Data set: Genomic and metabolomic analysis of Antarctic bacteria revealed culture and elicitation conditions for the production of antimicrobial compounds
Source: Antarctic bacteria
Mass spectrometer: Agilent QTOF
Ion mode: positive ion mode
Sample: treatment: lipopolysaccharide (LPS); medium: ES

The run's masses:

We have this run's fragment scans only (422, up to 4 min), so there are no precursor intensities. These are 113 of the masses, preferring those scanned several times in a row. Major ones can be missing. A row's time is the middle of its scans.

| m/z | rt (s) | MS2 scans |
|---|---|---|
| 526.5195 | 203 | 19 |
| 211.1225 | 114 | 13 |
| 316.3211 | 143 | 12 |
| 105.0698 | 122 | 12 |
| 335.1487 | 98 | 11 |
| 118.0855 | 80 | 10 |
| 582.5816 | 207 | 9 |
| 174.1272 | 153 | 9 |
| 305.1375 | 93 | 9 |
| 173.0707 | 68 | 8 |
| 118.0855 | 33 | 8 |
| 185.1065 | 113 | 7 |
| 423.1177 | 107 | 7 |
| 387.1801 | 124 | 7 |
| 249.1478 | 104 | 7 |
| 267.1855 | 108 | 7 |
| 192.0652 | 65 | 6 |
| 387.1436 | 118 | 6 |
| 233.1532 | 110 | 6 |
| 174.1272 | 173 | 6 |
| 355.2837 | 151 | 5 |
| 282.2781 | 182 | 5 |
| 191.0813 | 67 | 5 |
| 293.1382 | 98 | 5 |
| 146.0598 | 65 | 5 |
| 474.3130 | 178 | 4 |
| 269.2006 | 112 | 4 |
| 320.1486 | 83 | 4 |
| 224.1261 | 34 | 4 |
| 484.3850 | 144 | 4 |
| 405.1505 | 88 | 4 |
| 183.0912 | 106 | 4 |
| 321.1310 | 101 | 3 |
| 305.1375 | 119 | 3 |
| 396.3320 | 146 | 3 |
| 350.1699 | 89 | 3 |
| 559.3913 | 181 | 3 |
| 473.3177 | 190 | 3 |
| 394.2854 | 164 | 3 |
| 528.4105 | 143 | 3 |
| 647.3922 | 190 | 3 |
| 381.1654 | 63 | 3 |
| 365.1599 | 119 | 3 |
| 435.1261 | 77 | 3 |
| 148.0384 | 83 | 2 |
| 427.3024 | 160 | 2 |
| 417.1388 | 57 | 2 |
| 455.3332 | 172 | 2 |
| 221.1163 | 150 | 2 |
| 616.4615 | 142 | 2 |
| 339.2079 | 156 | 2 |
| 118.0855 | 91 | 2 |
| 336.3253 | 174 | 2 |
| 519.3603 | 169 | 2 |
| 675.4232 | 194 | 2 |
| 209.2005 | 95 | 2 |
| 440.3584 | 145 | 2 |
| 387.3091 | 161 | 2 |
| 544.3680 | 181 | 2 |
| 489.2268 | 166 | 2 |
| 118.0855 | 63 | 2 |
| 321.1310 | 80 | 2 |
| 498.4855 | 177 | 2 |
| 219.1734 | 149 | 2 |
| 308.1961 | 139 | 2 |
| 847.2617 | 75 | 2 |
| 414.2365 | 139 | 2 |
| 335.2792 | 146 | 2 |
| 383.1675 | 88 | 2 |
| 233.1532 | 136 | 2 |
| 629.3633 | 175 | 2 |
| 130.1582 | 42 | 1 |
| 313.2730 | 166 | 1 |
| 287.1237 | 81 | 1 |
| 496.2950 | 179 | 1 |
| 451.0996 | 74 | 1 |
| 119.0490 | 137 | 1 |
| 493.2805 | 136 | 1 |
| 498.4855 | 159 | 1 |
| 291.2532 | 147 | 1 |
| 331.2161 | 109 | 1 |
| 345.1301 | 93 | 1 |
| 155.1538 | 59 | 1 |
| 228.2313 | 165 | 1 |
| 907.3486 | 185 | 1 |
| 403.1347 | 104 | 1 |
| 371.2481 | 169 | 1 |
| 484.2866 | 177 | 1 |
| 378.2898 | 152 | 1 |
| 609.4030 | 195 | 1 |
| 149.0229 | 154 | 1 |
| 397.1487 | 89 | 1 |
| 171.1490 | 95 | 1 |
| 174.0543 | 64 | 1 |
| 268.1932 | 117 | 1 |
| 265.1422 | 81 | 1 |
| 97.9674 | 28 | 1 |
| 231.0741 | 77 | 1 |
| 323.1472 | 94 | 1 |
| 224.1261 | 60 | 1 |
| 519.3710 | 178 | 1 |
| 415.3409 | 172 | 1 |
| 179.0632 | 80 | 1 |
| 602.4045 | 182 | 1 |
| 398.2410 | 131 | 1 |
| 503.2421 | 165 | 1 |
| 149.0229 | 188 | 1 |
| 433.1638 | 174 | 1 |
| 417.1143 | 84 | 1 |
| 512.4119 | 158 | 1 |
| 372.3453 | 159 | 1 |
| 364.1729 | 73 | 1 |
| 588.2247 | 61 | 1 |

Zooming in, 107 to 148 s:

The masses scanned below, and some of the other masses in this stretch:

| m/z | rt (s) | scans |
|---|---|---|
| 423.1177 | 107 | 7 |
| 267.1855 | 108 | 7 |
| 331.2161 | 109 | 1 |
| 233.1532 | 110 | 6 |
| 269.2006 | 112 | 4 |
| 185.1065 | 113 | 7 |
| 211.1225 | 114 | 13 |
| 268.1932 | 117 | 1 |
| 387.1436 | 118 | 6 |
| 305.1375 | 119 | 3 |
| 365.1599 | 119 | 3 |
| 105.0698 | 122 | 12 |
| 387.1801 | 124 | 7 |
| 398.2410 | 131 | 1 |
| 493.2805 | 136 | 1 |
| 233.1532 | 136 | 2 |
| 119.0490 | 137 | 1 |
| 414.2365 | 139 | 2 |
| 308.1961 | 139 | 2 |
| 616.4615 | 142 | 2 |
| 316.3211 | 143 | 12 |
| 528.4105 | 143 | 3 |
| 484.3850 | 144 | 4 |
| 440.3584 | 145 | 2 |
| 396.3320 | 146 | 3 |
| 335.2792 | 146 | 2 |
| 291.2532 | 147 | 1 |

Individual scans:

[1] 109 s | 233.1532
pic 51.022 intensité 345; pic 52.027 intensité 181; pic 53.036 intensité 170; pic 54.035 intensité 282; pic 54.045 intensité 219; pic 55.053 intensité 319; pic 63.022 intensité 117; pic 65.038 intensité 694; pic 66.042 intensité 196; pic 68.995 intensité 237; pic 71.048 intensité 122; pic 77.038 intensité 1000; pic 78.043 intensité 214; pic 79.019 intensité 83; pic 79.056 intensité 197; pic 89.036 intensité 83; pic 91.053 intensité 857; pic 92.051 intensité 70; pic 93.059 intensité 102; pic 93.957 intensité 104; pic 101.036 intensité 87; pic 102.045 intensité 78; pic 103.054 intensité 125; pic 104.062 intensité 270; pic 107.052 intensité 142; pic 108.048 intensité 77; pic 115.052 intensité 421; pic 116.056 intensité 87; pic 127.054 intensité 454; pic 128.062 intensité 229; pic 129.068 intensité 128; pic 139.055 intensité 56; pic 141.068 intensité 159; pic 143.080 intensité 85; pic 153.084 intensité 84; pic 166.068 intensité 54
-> C15H21O2+; most likely C15H20O2 as [M+H]+. No structure assigned. (p = 0.92).
Fragment ions:
51.022 C4H3+
55.053 C4H7+
63.022 C5H3+
65.038 C5H5+
71.048 C4H7O+
77.038 C6H5+
79.056 C6H7+
91.053 C7H7+
103.054 C8H7+
127.054 C10H7+
129.068 C10H9+

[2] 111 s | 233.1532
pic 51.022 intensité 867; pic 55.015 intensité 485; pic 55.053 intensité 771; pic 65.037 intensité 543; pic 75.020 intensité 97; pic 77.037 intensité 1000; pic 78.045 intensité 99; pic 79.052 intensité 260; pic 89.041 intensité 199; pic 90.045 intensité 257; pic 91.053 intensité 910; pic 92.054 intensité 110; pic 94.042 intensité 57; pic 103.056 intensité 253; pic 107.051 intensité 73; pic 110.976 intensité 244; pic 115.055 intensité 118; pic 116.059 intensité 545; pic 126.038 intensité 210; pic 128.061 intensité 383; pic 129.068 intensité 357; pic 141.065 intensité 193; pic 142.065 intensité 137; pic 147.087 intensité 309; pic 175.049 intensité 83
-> C15H21O2+; most likely C15H20O2 as [M+H]+. No structure assigned. (p = 0.92).
Fragment ions:
51.022 C4H3+
55.053 C4H7+
65.037 C5H5+
77.037 C6H5+
91.053 C7H7+
115.055 C9H7+
129.068 C10H9+

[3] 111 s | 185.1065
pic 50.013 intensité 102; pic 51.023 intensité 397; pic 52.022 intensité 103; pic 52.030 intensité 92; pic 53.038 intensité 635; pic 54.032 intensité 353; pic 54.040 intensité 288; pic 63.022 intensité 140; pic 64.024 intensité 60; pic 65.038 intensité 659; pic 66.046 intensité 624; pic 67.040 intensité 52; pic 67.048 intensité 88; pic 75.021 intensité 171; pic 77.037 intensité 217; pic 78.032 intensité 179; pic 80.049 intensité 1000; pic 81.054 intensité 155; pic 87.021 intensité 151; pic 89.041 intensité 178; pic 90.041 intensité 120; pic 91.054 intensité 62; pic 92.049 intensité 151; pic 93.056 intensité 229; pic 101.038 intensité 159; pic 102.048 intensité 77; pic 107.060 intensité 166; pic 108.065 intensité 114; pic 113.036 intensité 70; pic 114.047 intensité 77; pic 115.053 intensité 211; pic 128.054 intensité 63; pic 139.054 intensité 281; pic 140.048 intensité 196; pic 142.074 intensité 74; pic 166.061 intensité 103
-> C12H13N2+; most likely C12H12N2 as [M+H]+. No structure assigned. (p = 0.98).
Fragment ions:
51.023 C4H3+
53.038 C4H5+
54.032 C3H4N+
63.022 C5H3+
65.038 C5H5+
77.037 C6H5+
78.032 C5H4N+
80.049 C5H6N+
91.054 C7H7+ (C5H6N2 lost)
92.049 C6H6N+ (C6H7N lost)
101.038 C8H5+ (C4H8N2 lost)
107.060 C6H7N2+ (C6H6 lost)
115.053 C9H7+ (C3H6N2 lost)
139.054 C11H7+ (CH6N2 lost)
140.048 C10H6N+ (C2H7N lost)

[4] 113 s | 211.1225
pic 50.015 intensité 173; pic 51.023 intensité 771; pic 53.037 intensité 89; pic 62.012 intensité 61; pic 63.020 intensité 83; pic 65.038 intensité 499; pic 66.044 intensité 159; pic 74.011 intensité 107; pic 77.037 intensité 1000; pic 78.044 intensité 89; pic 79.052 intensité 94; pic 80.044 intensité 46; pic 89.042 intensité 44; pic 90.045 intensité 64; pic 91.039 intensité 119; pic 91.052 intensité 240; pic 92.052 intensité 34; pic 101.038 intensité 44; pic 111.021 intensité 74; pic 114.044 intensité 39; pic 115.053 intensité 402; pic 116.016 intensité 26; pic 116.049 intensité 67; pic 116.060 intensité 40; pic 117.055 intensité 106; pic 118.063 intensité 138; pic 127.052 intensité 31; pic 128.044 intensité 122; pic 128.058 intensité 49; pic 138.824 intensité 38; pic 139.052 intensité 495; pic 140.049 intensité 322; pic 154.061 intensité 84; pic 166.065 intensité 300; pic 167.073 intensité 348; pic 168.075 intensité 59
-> C14H15N2+; most likely C14H14N2 as [M+H]+. No structure assigned. (p = 0.88).
Structure candidates for C14H14N2 [M+H]+, most likely first:
N,N-diphenylaziridin-1-amine, c1ccc(N(c2ccccc2)N2CC2)cc1: 0.07
2-ethenyl-1,1-diphenylhydrazine, C=CNN(c1ccccc1)c1ccccc1: 0.05
something else: 0.88
Fragment ions:
51.023 C4H3+
53.037 C4H5+
65.038 C5H5+
77.037 C6H5+
91.052 C7H7+
101.038 C8H5+
115.053 C9H7+ (C5H8N2 lost)
116.049 C8H6N+ (C6H9N lost)
118.063 C8H8N+ (C6H7N lost)
140.049 C10H6N+ (C4H9N lost)
166.065 C12H8N+ (C2H7N lost)

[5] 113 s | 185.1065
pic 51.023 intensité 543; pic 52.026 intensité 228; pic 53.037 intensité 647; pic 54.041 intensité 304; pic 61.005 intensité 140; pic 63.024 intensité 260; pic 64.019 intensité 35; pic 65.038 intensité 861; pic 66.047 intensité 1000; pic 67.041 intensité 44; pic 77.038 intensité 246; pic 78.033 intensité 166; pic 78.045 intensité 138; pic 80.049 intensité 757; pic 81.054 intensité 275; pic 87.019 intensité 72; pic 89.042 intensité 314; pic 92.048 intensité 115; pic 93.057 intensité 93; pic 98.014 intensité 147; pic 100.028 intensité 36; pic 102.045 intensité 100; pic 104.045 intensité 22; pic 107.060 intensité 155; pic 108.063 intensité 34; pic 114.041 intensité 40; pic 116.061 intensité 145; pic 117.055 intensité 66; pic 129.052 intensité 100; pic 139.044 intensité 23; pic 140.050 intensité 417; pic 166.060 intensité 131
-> C12H13N2+; most likely C12H12N2 as [M+H]+. No structure assigned. (p = 0.97).
Fragment ions:
51.023 C4H3+
53.037 C4H5+
63.024 C5H3+
65.038 C5H5+
77.038 C6H5+
78.033 C5H4N+
80.049 C5H6N+
92.048 C6H6N+ (C6H7N lost)
107.060 C6H7N2+ (C6H6 lost)
140.050 C10H6N+ (C2H7N lost)

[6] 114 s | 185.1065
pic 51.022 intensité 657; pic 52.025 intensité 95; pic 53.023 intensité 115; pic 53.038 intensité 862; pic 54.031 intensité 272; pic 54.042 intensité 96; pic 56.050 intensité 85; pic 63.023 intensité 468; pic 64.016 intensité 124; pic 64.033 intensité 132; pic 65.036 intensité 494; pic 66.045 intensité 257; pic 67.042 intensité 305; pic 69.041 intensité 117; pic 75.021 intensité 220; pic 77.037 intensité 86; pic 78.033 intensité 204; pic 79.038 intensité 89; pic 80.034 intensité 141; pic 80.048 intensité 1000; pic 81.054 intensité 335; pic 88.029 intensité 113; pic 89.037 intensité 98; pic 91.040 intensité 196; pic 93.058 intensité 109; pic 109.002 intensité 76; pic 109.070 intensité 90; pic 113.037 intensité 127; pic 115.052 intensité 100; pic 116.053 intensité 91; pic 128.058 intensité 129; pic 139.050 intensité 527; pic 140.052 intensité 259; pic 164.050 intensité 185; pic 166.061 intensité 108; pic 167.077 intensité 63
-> C12H13N2+; most likely C12H12N2 as [M+H]+. No structure assigned. (p = 0.96).
Fragment ions:
51.022 C4H3+
53.038 C4H5+
56.050 C3H6N+
63.023 C5H3+
64.016 C4H2N+
77.037 C6H5+
78.033 C5H4N+
80.048 C5H6N+
89.037 C7H5+ (C5H8N2 lost)
113.037 C9H5+ (C3H8N2 lost)

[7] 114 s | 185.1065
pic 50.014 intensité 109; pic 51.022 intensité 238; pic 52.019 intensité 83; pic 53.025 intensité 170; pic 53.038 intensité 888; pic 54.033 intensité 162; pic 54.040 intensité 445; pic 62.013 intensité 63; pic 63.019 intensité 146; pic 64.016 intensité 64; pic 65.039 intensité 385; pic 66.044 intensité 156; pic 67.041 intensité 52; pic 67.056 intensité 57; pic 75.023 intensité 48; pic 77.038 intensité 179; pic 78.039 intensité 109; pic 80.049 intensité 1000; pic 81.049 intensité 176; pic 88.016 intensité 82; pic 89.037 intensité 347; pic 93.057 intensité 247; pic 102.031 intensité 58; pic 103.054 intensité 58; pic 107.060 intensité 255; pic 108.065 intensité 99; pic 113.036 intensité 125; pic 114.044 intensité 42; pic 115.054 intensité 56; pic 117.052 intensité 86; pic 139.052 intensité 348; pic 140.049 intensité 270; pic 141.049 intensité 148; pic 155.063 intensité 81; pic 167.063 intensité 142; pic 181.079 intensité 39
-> C12H13N2+; most likely C12H12N2 as [M+H]+. No structure assigned. (p = 0.97).
Fragment ions:
51.022 C4H3+
52.019 C3H2N+
53.038 C4H5+
54.033 C3H4N+
65.039 C5H5+
67.056 C5H7+
77.038 C6H5+
80.049 C5H6N+
89.037 C7H5+ (C5H8N2 lost)
103.054 C8H7+ (C4H6N2 lost)
107.060 C6H7N2+ (C6H6 lost)
115.054 C9H7+ (C3H6N2 lost)
140.049 C10H6N+ (C2H7N lost)

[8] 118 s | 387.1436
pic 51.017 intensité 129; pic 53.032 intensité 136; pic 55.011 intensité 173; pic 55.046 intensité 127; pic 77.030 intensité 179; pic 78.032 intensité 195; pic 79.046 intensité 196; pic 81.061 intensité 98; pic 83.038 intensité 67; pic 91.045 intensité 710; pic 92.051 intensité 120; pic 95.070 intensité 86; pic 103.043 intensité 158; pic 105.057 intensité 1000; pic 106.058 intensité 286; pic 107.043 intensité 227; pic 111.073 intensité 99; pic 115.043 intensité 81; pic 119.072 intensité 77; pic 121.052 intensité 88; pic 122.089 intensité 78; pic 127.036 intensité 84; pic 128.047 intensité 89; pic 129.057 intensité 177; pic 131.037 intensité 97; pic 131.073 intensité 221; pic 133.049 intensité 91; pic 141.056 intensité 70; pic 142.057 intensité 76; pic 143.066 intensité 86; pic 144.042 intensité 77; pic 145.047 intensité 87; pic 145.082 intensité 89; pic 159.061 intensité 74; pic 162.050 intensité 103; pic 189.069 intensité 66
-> Best formula C20H20F2N4S as [M+H]+; not identified further.
Fragment ions:
78.032 C5H4N+
111.073 C3H9F2N2+
121.052 C5H5N4+
127.036 C7H5F2+
129.057 C4H6FN4+
131.073 C4H8FN4+
133.049 C6H5N4+
141.056 C5H6FN4+
143.066 C8H9F2+
145.047 C7H10FS+
145.082 C8H11F2+
159.061 C11H8F+
162.050 C5H9FN3S+
189.069 C15H9+

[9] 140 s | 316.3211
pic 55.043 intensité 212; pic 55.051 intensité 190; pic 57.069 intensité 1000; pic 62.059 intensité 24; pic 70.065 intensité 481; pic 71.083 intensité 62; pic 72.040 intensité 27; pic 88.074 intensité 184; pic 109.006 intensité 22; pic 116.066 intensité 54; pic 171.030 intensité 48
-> Composition C19H42NO2+; not identified further. (p = 0.96).
Structure candidates for C19H41NO2 [M+H]+, most likely first:
2-[2-hydroxyethyl(pentadecyl)amino]ethanol, CCCCCCCCCCCCCCCN(CCO)CCO: 0.26
something else: 0.74
Fragment ions:
57.069 C4H9+
70.065 C4H8N+
88.074 C4H10NO+

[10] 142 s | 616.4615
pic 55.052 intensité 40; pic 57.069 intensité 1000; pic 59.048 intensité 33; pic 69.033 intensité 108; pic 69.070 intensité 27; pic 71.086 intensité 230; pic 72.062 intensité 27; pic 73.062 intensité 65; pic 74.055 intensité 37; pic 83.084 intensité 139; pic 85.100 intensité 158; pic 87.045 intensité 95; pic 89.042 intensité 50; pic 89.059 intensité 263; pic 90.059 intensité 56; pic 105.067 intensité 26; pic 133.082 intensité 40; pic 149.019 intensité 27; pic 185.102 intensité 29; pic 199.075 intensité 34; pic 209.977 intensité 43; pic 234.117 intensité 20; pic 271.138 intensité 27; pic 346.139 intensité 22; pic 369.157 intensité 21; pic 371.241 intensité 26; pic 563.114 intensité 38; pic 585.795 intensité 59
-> C30H66NO11+; most likely C30H62O11 as [M+NH4]+. No structure assigned. (p = 0.93). Likely class: Organooxygen compounds.
Structure candidates for C30H62O11 [M+NH4]+, most likely first:
CCCCCCCCCCOCCOCCOCCOCCOCCOCCOCCOCCOCCOCCO: 0.49
something else: 0.51
Fragment ions:
57.069 C4H9+
69.033 C4H5O+
71.086 C5H11+
83.084 C6H11+
85.100 C6H13+
87.045 C4H7O2+
89.059 C4H9O2+

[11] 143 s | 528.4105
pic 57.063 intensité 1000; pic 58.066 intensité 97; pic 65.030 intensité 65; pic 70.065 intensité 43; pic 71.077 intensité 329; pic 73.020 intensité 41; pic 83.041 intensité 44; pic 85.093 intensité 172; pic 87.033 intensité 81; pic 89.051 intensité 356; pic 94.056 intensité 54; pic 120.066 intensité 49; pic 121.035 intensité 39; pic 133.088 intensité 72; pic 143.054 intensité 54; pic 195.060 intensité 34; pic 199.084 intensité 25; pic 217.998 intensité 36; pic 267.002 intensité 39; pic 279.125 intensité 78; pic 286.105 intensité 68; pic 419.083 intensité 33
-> Ion formula probably C26H58NO9+. This scan alone may not settle the call. Much of the strong signal is not assigned to this ion.

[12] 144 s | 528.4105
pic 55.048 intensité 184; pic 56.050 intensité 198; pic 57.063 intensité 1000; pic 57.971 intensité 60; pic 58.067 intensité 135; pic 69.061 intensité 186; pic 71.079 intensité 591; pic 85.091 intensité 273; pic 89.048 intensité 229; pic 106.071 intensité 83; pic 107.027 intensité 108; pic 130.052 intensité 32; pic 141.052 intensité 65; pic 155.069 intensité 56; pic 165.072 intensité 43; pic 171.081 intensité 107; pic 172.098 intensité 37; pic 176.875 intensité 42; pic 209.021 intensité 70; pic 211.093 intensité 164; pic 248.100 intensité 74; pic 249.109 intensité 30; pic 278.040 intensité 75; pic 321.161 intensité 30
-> Ion formula probably C26H58NO9+. This scan alone may not settle the call. Much of the strong signal is not assigned to this ion.

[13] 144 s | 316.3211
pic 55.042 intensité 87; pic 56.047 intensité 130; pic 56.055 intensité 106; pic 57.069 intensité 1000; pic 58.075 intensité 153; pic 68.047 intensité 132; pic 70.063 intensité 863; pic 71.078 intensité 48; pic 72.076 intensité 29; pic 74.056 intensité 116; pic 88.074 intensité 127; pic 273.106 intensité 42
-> Composition C19H42NO2+; not identified further. This scan alone may not settle the call. Much of the strong signal is not assigned to this ion.

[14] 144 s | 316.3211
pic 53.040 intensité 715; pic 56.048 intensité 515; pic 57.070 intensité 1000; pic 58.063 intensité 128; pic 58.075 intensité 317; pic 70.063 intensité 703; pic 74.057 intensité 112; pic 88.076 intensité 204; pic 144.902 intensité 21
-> Composition C19H42NO2+; not identified further. Much of the strong signal is not assigned to this ion.

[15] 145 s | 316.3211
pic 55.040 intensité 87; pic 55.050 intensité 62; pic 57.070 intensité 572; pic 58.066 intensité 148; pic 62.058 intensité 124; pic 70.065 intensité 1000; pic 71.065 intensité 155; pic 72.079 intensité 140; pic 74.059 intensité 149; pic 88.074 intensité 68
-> Tentatively 2-[2-hydroxyethyl(pentadecyl)amino]ethanol, CCCCCCCCCCCCCCCN(CCO)CCO or a related isomer (C19H41NO2, [M+H]+). (p = 0.53). Likely class: Organonitrogen compounds.
Fragment ions:
57.070 C4H9+
58.066 C3H8N+
62.058 C2H8NO+
70.065 C4H8N+
72.079 C4H10N+
74.059 C3H8NO+
88.074 C4H10NO+

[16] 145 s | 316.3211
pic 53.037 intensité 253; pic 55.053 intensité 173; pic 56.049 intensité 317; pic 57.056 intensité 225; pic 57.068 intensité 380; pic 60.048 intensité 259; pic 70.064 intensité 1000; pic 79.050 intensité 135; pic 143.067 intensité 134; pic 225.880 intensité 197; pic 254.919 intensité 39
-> Ion formula probably C19H42NO2+. (p = 0.57).
Fragment ions:
53.037 C4H5+
55.053 C4H7+
56.049 C3H6N+
57.068 C4H9+
70.064 C4H8N+

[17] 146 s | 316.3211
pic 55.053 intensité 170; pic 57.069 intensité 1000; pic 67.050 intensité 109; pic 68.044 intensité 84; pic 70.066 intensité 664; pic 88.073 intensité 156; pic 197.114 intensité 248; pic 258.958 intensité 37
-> Tentatively 2-[2-hydroxyethyl(pentadecyl)amino]ethanol, CCCCCCCCCCCCCCCN(CCO)CCO or a related isomer (C19H41NO2, [M+H]+). (p = 0.55). Likely class: Organonitrogen compounds.
Fragment ions:
55.053 C4H7+
57.069 C4H9+
70.066 C4H8N+

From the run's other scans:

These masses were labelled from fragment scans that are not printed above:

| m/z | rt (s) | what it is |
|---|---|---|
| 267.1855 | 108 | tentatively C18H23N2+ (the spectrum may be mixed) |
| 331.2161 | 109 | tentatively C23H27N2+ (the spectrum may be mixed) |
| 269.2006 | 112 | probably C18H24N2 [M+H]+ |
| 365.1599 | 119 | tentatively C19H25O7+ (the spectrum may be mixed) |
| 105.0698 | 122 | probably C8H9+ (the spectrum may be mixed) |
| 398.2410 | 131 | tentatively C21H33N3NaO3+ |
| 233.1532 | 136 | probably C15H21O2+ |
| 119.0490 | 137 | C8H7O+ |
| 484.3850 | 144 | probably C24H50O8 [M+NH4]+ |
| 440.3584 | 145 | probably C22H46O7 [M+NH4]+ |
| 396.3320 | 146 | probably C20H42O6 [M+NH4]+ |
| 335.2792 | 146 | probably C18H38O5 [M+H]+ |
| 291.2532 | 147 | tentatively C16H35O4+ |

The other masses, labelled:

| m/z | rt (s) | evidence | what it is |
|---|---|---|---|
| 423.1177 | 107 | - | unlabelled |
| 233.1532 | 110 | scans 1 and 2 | probably C15H20O2 [M+H]+ |
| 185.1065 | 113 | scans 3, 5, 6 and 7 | probably C12H12N2 [M+H]+ |
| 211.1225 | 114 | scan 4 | probably C14H14N2 [M+H]+ |
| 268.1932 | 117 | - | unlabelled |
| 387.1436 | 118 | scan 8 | probably C20H20F2N4S [M+H]+ |
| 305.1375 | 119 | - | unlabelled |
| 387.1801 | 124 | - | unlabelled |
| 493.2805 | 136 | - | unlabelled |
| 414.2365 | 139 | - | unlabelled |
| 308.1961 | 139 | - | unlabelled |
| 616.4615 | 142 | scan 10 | probably C30H62O11 [M+NH4]+ |
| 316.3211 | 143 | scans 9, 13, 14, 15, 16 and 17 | tentatively 2-[2-hydroxyethyl(pentadecyl)amino]ethanol or an isomer, C19H41NO2 [M+H]+, usually a lab contaminant |
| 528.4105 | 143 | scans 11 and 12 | tentatively C26H58NO9+ (the spectrum may be mixed) |